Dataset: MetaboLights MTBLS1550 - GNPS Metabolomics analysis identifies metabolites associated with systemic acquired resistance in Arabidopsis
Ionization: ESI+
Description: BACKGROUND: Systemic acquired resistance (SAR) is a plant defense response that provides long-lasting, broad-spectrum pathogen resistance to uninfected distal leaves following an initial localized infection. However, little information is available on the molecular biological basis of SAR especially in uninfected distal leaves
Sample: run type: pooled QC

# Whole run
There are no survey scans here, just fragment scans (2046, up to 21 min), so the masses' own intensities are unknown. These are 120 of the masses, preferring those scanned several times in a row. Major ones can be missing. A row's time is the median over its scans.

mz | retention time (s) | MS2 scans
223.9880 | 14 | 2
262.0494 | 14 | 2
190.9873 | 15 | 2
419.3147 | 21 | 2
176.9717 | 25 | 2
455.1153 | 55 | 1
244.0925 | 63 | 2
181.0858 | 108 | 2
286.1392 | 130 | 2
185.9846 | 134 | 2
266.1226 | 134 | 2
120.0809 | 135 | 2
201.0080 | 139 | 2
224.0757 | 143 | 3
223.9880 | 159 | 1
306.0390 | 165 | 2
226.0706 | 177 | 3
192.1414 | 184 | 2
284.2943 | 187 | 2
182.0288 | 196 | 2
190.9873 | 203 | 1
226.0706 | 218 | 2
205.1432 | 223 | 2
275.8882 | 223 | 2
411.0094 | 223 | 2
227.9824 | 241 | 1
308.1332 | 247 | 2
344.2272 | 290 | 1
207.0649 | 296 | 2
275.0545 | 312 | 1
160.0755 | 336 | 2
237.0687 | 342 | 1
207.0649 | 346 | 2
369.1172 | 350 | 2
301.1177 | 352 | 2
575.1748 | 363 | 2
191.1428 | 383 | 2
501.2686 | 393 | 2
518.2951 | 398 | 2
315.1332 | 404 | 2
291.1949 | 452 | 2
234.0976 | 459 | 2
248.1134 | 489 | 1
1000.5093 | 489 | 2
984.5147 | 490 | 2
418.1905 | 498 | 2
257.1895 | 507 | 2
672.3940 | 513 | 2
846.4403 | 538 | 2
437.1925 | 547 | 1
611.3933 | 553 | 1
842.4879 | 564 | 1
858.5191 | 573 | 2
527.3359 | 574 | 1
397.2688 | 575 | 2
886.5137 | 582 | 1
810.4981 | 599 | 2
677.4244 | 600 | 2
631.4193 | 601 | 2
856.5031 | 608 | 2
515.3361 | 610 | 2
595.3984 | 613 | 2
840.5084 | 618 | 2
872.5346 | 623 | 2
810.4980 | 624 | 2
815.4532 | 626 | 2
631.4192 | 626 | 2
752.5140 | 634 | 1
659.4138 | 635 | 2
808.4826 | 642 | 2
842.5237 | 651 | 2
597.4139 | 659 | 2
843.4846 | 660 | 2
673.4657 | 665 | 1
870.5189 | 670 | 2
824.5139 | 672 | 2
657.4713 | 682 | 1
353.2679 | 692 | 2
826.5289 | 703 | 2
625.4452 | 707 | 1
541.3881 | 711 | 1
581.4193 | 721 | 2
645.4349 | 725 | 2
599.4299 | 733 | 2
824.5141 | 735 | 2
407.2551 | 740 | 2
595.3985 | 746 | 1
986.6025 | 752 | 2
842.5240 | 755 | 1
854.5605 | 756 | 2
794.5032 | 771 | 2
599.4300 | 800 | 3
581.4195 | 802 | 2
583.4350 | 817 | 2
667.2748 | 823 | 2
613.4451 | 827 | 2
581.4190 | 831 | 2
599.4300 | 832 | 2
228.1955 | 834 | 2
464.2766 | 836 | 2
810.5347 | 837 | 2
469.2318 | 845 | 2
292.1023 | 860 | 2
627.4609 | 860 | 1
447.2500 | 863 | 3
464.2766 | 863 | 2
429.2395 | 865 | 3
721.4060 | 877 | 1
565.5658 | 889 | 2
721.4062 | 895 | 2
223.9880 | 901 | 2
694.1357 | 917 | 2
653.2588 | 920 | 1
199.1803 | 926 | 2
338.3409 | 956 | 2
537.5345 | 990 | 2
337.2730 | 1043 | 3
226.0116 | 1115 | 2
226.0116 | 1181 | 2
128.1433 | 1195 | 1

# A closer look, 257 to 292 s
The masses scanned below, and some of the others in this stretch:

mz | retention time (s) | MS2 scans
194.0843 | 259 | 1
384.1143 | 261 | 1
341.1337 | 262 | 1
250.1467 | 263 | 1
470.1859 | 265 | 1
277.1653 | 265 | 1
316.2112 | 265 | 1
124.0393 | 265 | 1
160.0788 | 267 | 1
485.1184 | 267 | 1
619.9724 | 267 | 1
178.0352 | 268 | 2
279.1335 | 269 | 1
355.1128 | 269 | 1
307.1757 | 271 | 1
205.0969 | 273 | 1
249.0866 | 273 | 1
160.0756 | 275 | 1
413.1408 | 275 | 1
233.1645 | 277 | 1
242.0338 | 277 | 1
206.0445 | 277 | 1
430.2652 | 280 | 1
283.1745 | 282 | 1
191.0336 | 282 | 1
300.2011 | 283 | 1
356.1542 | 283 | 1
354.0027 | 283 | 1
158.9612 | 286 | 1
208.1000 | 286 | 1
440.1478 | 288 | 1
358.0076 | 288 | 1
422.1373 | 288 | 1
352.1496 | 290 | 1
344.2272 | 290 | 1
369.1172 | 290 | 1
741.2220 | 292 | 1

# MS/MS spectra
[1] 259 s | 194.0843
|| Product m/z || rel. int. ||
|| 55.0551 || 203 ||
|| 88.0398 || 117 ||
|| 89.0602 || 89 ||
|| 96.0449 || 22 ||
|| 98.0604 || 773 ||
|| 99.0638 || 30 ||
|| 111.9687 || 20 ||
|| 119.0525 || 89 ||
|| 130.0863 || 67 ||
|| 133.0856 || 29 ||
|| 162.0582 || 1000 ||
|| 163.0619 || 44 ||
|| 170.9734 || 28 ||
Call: C7H16NO3S+; most likely C7H15NO3S as [M+H]+. No structure assigned.
Annotated peaks: 55.0551 C4H7+ | 88.0398 C3H6NO2+ | 89.0602 C4H9O2+ | 98.0604 C5H8NO+ | 119.0525 C5H11OS+ | 130.0863 C6H12NO2+ | 162.0582 C6H12NO2S+
Ranked candidates for C7H15NO3S [M+H]+: COC(=O)NCCCC[S+](C)[O-] (in silico), p=0.15 | something else, p=0.85

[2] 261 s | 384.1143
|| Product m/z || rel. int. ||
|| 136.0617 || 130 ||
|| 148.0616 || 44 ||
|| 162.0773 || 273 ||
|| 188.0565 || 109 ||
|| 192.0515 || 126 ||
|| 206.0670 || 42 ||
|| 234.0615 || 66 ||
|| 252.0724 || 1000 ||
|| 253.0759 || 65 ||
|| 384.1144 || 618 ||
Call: Level 2: S-N6-succinyladenosine | C14H17N5O8 | [M+H]+ | O=C(O)CC(Nc1ncnc2c1ncn2C1OC(CO)C(O)C1O)C(=O)O.
Annotated peaks: 136.0617 C5H6N5+ protonated adenine | 234.0615 C8H12NO7+ | 384.1144 C14H18N5O8+ precursor

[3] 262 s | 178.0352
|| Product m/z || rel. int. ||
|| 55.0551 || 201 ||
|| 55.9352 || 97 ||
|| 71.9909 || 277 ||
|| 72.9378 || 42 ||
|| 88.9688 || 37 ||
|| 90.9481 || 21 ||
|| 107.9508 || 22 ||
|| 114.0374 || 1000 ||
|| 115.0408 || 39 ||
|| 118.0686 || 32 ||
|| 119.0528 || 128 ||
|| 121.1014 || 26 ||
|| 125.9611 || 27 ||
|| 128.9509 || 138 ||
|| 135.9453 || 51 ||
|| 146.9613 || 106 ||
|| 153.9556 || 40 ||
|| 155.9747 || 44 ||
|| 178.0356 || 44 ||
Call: [M+H]+ of C6H11NOS2, probably sulforaphane, C[S+]([O-])CCCCN=C=S.
Annotated peaks: 55.0551 C4H7+ | 71.9909 C2H2NS+ | 114.0374 C5H8NS+ (piece *CCCCN=C=S) | 119.0528 C5H11OS+ (piece *CCCC[S+](C)[O-]) | 178.0356 C6H12NOS2+ precursor
Ranked candidates for C6H11NOS2 [M+H]+: sulforaphane, C[S+]([O-])CCCCN=C=S, p=0.75 | something else, p=0.25

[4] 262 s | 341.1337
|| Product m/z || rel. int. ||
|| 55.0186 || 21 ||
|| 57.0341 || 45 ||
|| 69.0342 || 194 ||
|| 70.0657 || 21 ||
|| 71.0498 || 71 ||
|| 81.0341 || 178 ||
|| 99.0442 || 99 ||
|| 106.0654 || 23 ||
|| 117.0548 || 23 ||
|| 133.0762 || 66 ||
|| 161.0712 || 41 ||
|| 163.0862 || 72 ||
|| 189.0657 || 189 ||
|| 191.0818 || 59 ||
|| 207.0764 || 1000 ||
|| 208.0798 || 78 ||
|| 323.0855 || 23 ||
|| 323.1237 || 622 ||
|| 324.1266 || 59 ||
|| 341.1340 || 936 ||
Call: C15H21N2O7+; most likely C15H20N2O7 as [M+H]+. No structure assigned.
Annotated peaks: 57.0341 C3H5O+ | 69.0342 C4H5O+ | 71.0498 C4H7O+ | 81.0341 C5H5O+ | 99.0442 C5H7O2+ | 133.0762 C8H9N2+ | 161.0712 C9H9N2O+ | 163.0862 C9H11N2O+ | 189.0657 C10H9N2O2+ | 191.0818 C10H11N2O2+ | 207.0764 C10H11N2O3+ | 323.1237 C15H19N2O6+ | 341.1340 C15H21N2O7+ precursor

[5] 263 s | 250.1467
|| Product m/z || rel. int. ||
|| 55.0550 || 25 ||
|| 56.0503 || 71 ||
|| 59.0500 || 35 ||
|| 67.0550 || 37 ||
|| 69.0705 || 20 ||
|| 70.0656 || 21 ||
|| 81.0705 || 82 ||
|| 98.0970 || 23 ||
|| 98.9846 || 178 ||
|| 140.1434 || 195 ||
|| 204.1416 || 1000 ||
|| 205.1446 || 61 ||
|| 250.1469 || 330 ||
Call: C11H24NO3S+; most likely C11H23NO3S as [M+H]+. No structure assigned. Likely class: Carboxylic acids and derivatives.
Annotated peaks: 56.0503 C3H6N+ | 81.0705 C6H9+ | 140.1434 C9H18N+ | 204.1416 C10H22NOS+ | 250.1469 C11H24NO3S+ precursor
Ranked candidates for C11H23NO3S [M+H]+: (9-amino-9-carboxynonyl)-methyl-oxidosulfanium, C[S+]([O-])CCCCCCCCC(N)C(=O)O, p=0.51 | N-hydroxyhexahomomethionine, CSCCCCCCCCC(NO)C(=O)O, p=0.03 | something else, p=0.46

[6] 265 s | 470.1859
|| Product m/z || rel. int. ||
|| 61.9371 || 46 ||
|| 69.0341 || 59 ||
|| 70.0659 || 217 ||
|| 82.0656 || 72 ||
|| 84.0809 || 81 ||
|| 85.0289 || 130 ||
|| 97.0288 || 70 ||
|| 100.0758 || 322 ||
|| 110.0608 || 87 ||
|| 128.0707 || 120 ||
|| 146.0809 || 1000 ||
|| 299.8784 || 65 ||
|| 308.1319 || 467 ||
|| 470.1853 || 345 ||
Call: Ion formula C18H32NO13+; adduct and structure open.
Annotated peaks: 69.0341 C4H5O+ | 70.0659 C4H8N+ | 82.0656 C5H8N+ | 84.0809 C5H10N+ | 85.0289 C4H5O2+ | 97.0288 C5H5O2+ | 100.0758 C5H10NO+ | 110.0608 C6H8NO+ | 128.0707 C6H10NO2+ | 146.0809 C6H12NO3+ | 470.1853 C18H32NO13+ precursor

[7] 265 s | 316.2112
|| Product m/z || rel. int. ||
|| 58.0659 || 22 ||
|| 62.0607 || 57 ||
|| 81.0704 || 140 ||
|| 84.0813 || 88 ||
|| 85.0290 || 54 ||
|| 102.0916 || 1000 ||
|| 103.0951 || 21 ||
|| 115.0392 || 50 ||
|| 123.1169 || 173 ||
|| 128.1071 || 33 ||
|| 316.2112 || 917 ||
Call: C16H30NO5+; most likely C16H29NO5 as [M+H]+. No structure assigned. Likely class: Fatty Acyls.
Annotated peaks: 62.0607 C2H8NO+ | 81.0704 C6H9+ | 84.0813 C5H10N+ | 85.0290 C4H5O2+ | 102.0916 C5H12NO+ | 115.0392 C5H7O3+ | 123.1169 C9H15+ | 316.2112 C16H30NO5+ precursor
Ranked candidates for C16H29NO5 [M+H]+: COC(=O)CCC(=O)OCCN1C(C)(C)CC(O)CC1(C)C, p=0.11 | CC1(C)CC(OC(=O)CCCC(=O)O)CC(C)(C)N1CCO (in silico), p=0.03 | COC(=O)CCC(=O)OC1CC(C)(C)N(CCO)C(C)(C)C1 (in silico), p=0.03 | something else, p=0.83

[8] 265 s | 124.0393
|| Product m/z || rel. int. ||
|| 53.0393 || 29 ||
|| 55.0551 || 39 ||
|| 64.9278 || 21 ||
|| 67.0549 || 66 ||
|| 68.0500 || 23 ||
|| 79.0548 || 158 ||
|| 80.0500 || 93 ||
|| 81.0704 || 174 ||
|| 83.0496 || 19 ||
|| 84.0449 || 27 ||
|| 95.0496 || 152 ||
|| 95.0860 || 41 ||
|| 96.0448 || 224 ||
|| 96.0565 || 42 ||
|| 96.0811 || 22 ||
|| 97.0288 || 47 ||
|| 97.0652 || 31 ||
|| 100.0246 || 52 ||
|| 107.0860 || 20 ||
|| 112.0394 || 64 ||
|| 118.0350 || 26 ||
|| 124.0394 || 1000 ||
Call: Ion formula probably C6H6NO2+. This spectrum alone may not be enough to confirm it.

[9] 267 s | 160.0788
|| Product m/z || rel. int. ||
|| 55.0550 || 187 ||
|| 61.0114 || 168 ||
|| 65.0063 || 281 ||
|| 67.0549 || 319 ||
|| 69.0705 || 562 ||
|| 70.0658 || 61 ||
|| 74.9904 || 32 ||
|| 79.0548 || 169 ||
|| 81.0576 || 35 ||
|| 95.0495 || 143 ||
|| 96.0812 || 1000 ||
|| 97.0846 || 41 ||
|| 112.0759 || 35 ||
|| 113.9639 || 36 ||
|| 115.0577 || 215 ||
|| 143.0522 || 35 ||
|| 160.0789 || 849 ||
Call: Tentatively 6-methylsulfinylhexanenitrile, C[S+]([O-])CCCCCC#N (C7H13NOS, [M+H]+).
Annotated peaks: 55.0550 C4H7+ | 61.0114 C2H5S+ | 65.0063 CH5OS+ | 67.0549 C5H7+ | 69.0705 C5H9+ | 70.0658 C4H8N+ | 79.0548 C6H7+ | 95.0495 C6H7O+ | 96.0812 C6H10N+ | 115.0577 C6H11S+ | 160.0789 C7H14NOS+ precursor
Ranked candidates for C7H13NOS [M+H]+: 6-methylsulfinylhexanenitrile, C[S+]([O-])CCCCCC#N, p=0.58 | 6-(methylthio)hexanenitrile oxide, CSCCCCCC#[N+][O-], p=0.09 | something else, p=0.33

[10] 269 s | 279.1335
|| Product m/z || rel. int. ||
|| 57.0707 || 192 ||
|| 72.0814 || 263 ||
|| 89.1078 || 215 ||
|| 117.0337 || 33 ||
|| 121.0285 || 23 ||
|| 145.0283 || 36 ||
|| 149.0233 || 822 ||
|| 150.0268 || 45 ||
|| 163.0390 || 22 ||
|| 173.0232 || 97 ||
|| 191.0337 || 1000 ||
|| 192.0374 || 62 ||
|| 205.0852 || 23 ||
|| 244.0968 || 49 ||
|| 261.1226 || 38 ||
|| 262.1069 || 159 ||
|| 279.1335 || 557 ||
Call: C14H19N2O4+; most likely C14H18N2O4 as [M+H]+. No structure assigned. Likely class: Cinnamic acids and derivatives.
Annotated peaks: 57.0707 C4H9+ | 72.0814 C4H10N+ | 89.1078 C4H13N2+ | 149.0233 C8H5O3+ | 191.0337 C10H7O4+ | 244.0968 C14H14NO3+ | 262.1069 C14H16NO4+ | 279.1335 C14H19N2O4+ precursor

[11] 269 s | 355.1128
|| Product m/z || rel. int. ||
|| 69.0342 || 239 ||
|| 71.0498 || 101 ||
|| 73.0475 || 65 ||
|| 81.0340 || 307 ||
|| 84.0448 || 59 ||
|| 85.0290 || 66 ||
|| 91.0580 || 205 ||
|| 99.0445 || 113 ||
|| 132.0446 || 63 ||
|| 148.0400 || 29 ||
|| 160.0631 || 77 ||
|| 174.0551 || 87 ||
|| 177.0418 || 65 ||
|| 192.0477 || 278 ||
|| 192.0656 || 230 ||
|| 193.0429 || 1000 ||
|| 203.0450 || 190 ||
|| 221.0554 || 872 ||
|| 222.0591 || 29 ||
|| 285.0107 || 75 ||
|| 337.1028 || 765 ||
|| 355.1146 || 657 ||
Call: C15H19N2O8+; most likely C15H18N2O8 as [M+H]+. No structure assigned. This scan alone may not settle the call.
Annotated peaks: 69.0342 C4H5O+ | 71.0498 C4H7O+ | 81.0340 C5H5O+ | 84.0448 C4H6NO+ | 85.0290 C4H5O2+ | 99.0445 C5H7O2+ | 132.0446 C8H6NO+ | 174.0551 C10H8NO2+ | 192.0656 C10H10NO3+ | 203.0450 C10H7N2O3+ | 221.0554 C10H9N2O4+ | 337.1028 C15H17N2O7+ | 355.1146 C15H19N2O8+ precursor

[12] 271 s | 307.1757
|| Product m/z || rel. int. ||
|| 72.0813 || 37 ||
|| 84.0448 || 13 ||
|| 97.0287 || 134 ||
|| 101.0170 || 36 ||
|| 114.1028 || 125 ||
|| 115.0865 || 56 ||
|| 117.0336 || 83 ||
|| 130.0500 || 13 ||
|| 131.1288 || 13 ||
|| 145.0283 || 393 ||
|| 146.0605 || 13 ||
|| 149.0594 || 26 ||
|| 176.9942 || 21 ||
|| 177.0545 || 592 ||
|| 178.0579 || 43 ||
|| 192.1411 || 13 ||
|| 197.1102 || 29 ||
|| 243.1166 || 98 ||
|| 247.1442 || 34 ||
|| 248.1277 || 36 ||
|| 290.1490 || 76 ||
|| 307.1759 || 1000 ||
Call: Formula C15H22N4O3, ion [M+H]+. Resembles Feruloyl agmatine (C(CCCN=C(N)N)NC(=O)C=Cc1ccc(O)c(OC)c1) but not peak for peak; possibly an isomer.
Annotated peaks: 114.1028 C5H12N3+ | 115.0865 C5H11N2O+ | 117.0336 C8H5O+ | 131.1288 C5H15N4+ | 145.0283 C9H5O2+ | 149.0594 C9H9O2+ | 177.0545 C10H9O3+ | 247.1442 C14H19N2O2+ | 248.1277 C14H18NO3+ | 307.1759 C15H23N4O3+ precursor

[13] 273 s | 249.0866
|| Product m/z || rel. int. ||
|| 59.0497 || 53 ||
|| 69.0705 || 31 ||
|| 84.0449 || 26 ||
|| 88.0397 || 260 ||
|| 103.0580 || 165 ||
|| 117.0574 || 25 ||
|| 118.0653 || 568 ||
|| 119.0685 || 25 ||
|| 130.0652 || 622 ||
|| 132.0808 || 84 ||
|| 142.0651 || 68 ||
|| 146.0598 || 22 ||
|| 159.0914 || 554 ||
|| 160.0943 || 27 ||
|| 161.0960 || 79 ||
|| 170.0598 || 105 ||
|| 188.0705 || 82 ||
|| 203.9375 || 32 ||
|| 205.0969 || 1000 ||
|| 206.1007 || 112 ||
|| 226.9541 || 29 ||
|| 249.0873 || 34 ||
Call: C12H13N2O4+; most likely C12H12N2O4 as [M+H]+. No structure assigned.
Annotated peaks: 59.0497 C3H7O+ | 88.0397 C3H6NO2+ | 118.0653 C8H8N+ | 130.0652 C9H8N+ | 132.0808 C9H10N+ | 142.0651 C10H8N+ | 159.0914 C10H11N2+ | 170.0598 C11H8NO+ | 188.0705 C11H10NO2+ | 205.0969 C11H13N2O2+ | 249.0873 C12H13N2O4+ precursor

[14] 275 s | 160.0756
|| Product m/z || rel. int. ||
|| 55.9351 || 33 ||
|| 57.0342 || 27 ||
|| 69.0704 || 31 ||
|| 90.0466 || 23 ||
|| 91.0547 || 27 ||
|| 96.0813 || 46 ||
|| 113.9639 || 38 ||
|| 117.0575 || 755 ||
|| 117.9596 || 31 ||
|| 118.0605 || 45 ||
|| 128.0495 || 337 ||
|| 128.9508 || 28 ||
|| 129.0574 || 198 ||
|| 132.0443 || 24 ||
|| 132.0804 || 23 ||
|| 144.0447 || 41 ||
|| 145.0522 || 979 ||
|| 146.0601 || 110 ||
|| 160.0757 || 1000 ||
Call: Ion formula C10H10NO+; adduct and structure open.
Annotated peaks: 117.0575 C8H7N+• | 128.0495 C9H6N+ | 129.0574 C9H7N+• | 144.0447 C9H6NO+ | 145.0522 C9H7NO+• | 146.0601 C9H8NO+ | 160.0757 C10H10NO+ precursor

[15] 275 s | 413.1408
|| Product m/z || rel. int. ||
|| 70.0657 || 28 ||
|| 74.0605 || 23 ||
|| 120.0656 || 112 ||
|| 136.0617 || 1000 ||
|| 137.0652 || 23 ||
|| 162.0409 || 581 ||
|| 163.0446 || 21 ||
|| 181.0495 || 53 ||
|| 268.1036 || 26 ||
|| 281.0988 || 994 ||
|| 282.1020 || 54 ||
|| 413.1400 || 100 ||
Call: Level 3: C15H20N6O8 | [M+H]+ | N6-Threonylcarbamoyladenosine or isomer | CC(O)C(NC(=O)Nc1ncnc2c1ncn2C1OC(CO)C(O)C1O)C(=O)O.
Annotated peaks: 74.0605 C3H8NO+ | 120.0656 C4H10NO3+ | 136.0617 C5H6N5+ | 413.1400 C15H21N6O8+ precursor

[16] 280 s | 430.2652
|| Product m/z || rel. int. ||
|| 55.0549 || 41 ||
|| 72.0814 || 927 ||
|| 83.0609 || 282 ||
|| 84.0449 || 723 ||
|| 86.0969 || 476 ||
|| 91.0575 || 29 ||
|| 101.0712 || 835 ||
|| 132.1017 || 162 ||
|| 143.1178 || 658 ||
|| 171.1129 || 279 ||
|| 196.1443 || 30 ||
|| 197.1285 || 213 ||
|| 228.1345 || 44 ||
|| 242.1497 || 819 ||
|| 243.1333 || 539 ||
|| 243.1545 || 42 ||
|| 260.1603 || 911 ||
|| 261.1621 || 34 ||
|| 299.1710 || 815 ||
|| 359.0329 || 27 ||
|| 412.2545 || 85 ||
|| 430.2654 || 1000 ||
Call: C19H36N5O6+; most likely C19H35N5O6 as [M+H]+. No structure assigned.
Annotated peaks: 55.0549 C4H7+ | 72.0814 C4H10N+ | 83.0609 C4H7N2+ | 84.0449 C4H6NO+ | 86.0969 C5H12N+ | 101.0712 C4H9N2O+ | 132.1017 C6H14NO2+ | 143.1178 C7H15N2O+ | 171.1129 C8H15N2O2+ | 197.1285 C10H17N2O2+ | 228.1345 C10H18N3O3+ | 242.1497 C11H20N3O3+ | 243.1333 C9H17N5O3+• | 260.1603 C11H22N3O4+ | 299.1710 C13H23N4O4+ | 430.2654 C19H36N5O6+ precursor

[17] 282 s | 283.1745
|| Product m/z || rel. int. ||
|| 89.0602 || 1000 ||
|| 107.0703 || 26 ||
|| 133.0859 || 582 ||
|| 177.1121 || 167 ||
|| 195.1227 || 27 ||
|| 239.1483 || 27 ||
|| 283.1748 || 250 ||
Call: Hexaethylene glycol, C12H26O7, [M+H]+, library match (level 2). SMILES OCCOCCOCCOCCOCCOCCO.
Annotated peaks: 89.0602 C4H9O2+ (piece *CCOCCO) | 133.0859 C6H13O3+ (piece *CCOCCOCCO) | 177.1121 C8H17O4+ (piece *CCOCCOCCOCCO) | 195.1227 C8H19O5+ (piece *OCCOCCOCCOCCO) | 283.1748 C12H27O7+ precursor

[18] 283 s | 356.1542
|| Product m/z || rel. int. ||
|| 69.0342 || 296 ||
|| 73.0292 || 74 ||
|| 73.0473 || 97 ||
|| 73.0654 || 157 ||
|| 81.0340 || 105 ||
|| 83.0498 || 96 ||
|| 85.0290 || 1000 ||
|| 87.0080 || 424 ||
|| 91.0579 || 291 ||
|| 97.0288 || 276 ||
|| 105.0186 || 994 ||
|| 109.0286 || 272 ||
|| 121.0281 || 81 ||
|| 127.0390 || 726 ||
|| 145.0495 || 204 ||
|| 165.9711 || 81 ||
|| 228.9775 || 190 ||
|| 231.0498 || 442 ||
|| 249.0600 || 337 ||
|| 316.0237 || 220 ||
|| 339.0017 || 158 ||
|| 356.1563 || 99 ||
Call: C13H26NO10+; most likely C13H22O10 as [M+NH4]+. No structure assigned.
Annotated peaks: 69.0342 C4H5O+ | 73.0292 C3H5O2+ | 73.0654 C4H9O+ | 81.0340 C5H5O+ | 83.0498 C5H7O+ | 85.0290 C4H5O2+ | 87.0080 C3H3O3+ | 97.0288 C5H5O2+ | 105.0186 C3H5O4+ | 109.0286 C6H5O2+ | 121.0281 C7H5O2+ | 127.0390 C6H7O3+ | 145.0495 C6H9O4+ | 356.1563 C13H26NO10+ precursor

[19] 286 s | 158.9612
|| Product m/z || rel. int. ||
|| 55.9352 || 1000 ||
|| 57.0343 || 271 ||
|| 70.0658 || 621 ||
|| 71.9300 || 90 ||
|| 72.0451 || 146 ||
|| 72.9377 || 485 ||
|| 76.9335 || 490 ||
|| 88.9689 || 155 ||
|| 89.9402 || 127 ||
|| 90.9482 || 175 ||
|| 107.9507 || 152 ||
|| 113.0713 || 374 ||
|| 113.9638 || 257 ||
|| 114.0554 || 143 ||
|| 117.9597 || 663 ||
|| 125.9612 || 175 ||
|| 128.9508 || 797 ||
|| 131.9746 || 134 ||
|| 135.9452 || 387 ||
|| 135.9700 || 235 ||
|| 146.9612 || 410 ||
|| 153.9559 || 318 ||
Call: Reads as inorganic or metal-containing ion.

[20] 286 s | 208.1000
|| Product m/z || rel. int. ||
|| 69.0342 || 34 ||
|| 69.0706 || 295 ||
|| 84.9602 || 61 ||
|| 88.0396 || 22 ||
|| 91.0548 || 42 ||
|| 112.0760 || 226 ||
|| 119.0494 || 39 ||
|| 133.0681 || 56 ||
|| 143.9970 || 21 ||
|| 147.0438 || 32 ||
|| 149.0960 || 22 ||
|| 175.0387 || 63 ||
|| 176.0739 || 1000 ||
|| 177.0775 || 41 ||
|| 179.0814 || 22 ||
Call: C8H18NO3S+; most likely C8H17NO3S as [M+H]+. No structure assigned.
Annotated peaks: 69.0706 C5H9+ | 91.0548 C7H7+ | 112.0760 C6H10NO+ | 133.0681 C6H13OS+ | 176.0739 C7H14NO2S+

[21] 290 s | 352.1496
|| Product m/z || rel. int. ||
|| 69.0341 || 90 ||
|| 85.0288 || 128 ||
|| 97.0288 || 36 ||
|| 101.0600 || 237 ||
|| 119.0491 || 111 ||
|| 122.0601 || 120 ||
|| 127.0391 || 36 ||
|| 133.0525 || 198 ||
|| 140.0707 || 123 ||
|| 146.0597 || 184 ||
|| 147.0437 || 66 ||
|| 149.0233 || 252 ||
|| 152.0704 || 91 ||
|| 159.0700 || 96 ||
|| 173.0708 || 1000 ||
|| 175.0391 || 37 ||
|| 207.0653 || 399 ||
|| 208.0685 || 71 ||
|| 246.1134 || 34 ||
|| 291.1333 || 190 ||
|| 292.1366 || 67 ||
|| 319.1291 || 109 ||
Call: Ion formula probably C16H22N3O6+.
Annotated peaks: 69.0341 C4H5O+ | 85.0288 C4H5O2+ | 101.0600 C5H9O2+ | 119.0491 C8H7O+ | 122.0601 C7H8NO+ | 133.0525 C8H7NO+• | 140.0707 C7H10NO2+ | 146.0597 C9H8NO+ | 147.0437 C9H7O2+ | 149.0233 C8H5O3+ | 152.0704 C8H10NO2+ | 173.0708 C10H9N2O+ | 207.0653 C11H11O4+
Ranked candidates for C16H18N2O6 [M+NH4]+: Cappariloside A, N#CCc1c[nH]c2cccc(OC3OC(CO)C(O)C(O)C3O)c12, p=0.13 | N#CCc1c[nH]c2cc(OC3OC(CO)C(O)C(O)C3O)ccc12, p=0.10 | N#CCc1cn(OC2OC(CO)C(O)C(O)C2O)c2ccccc12, p=0.03 | something else, p=0.74

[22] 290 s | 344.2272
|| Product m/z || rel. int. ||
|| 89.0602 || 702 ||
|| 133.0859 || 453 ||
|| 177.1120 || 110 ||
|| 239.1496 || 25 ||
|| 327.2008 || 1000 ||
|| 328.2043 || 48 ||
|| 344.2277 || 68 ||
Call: heptaethylene glycol, OCCOCCOCCOCCOCCOCCOCCO; C14H30O8, [M+NH4]+. No standard was run.
Annotated peaks: 89.0602 C4H9O2+ (piece *CCOCCO) | 133.0859 C6H13O3+ (piece *CCOCCOCCO) | 177.1120 C8H17O4+ (piece *CCOCCOCCOCCO) | 344.2277 C14H34NO8+ precursor
Ranked candidates for C14H30O8 [M+NH4]+: heptaethylene glycol, OCCOCCOCCOCCOCCOCCOCCO, p=0.95 | something else, p=0.05

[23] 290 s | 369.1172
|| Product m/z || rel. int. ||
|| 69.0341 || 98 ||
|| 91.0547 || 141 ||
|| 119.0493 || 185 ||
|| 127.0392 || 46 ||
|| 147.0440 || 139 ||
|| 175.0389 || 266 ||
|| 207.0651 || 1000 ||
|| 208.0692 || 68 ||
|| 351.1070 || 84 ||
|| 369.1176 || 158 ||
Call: Ion formula C17H21O9+; adduct and structure open.
Annotated peaks: 69.0341 C4H5O+ | 91.0547 C7H7+ | 119.0493 C8H7O+ | 127.0392 C6H7O3+ | 147.0440 C9H7O2+ | 175.0389 C10H7O3+ | 207.0651 C11H11O4+ | 351.1070 C17H19O8+ | 369.1176 C17H21O9+ precursor
Ranked candidates for C17H22O10 [M+H-H2O]+: COc1cc(C=CC(=O)OC2C(O)C(O)OC(CO)C2O)cc(OC)c1O, p=0.06 | Sinapoylhexoside, COc1cc(C=CC(=O)OC2OC(CO)C(O)C(O)C2O)cc(OC)c1O, p=0.05 | COc1cc(C=CC(=O)OCC2OC(O)C(O)C(O)C2O)cc(OC)c1O, p=0.04 | something else, p=0.85

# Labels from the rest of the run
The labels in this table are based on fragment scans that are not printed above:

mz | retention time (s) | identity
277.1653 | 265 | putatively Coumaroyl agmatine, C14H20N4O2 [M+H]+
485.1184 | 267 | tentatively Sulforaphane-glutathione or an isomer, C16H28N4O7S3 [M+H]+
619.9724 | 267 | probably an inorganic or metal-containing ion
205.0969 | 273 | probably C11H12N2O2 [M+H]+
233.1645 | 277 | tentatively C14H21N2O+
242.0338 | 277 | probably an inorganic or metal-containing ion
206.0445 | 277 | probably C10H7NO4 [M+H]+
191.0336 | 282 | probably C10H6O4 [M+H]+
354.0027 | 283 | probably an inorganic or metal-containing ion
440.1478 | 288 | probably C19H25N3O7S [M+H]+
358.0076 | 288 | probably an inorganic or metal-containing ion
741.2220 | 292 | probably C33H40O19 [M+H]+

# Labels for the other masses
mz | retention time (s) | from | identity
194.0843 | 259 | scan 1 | probably C7H15NO3S [M+H]+
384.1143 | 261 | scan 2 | putatively S-N6-succinyladenosine, C14H17N5O8 [M+H]+
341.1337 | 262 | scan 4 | probably C15H20N2O7 [M+H]+
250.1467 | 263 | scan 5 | probably C11H23NO3S [M+H]+
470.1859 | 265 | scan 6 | C18H32NO13+
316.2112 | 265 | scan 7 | probably C16H29NO5 [M+H]+
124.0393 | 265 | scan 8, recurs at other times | tentatively C6H6NO2+ (perhaps background, or a peak's tail)
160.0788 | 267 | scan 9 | tentatively 6-methylsulfinylhexanenitrile, C7H13NOS [M+H]+
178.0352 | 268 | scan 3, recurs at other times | likely sulforaphane, C6H11NOS2 [M+H]+ (perhaps background, or a peak's tail)
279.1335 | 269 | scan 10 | probably C14H18N2O4 [M+H]+
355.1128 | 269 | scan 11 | probably C15H18N2O8 [M+H]+
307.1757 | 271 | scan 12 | tentatively Feruloyl agmatine or an isomer, C15H22N4O3 [M+H]+
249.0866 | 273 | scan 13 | probably C12H12N2O4 [M+H]+
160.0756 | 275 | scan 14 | C10H10NO+
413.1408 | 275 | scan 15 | tentatively N6-Threonylcarbamoyladenosine or an isomer, C15H20N6O8 [M+H]+
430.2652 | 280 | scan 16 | probably C19H35N5O6 [M+H]+
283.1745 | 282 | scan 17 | putatively Hexaethylene glycol, C12H26O7 [M+H]+, usually a lab contaminant
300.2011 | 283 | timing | probably [M+NH4]+ of the molecule that gives 283.1745 (putatively Hexaethylene glycol), usually a lab contaminant
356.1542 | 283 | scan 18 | probably C13H22O10 [M+NH4]+
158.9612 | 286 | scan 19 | probably an inorganic or metal-containing ion
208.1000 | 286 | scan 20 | probably C8H17NO3S [M+H]+
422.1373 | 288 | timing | probably [M+H-H2O]+ of the molecule that gives 440.1478 (C19H25N3O7S)
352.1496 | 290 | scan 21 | tentatively C16H22N3O6+
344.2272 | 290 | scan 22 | heptaethylene glycol, C14H30O8 [M+NH4]+, usually a lab contaminant
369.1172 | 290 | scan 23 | C17H21O9+

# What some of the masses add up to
- At 282 s, 2 masses probably come from one molecule, putatively Hexaethylene glycol (C12H26O7), usually a lab contaminant: 283.1745 [M+H]+ and 300.2011 [M+NH4]+.
- At 288 s, 2 masses probably come from one molecule, C19H25N3O7S: 440.1478 [M+H]+ and 422.1373 [M+H-H2O]+.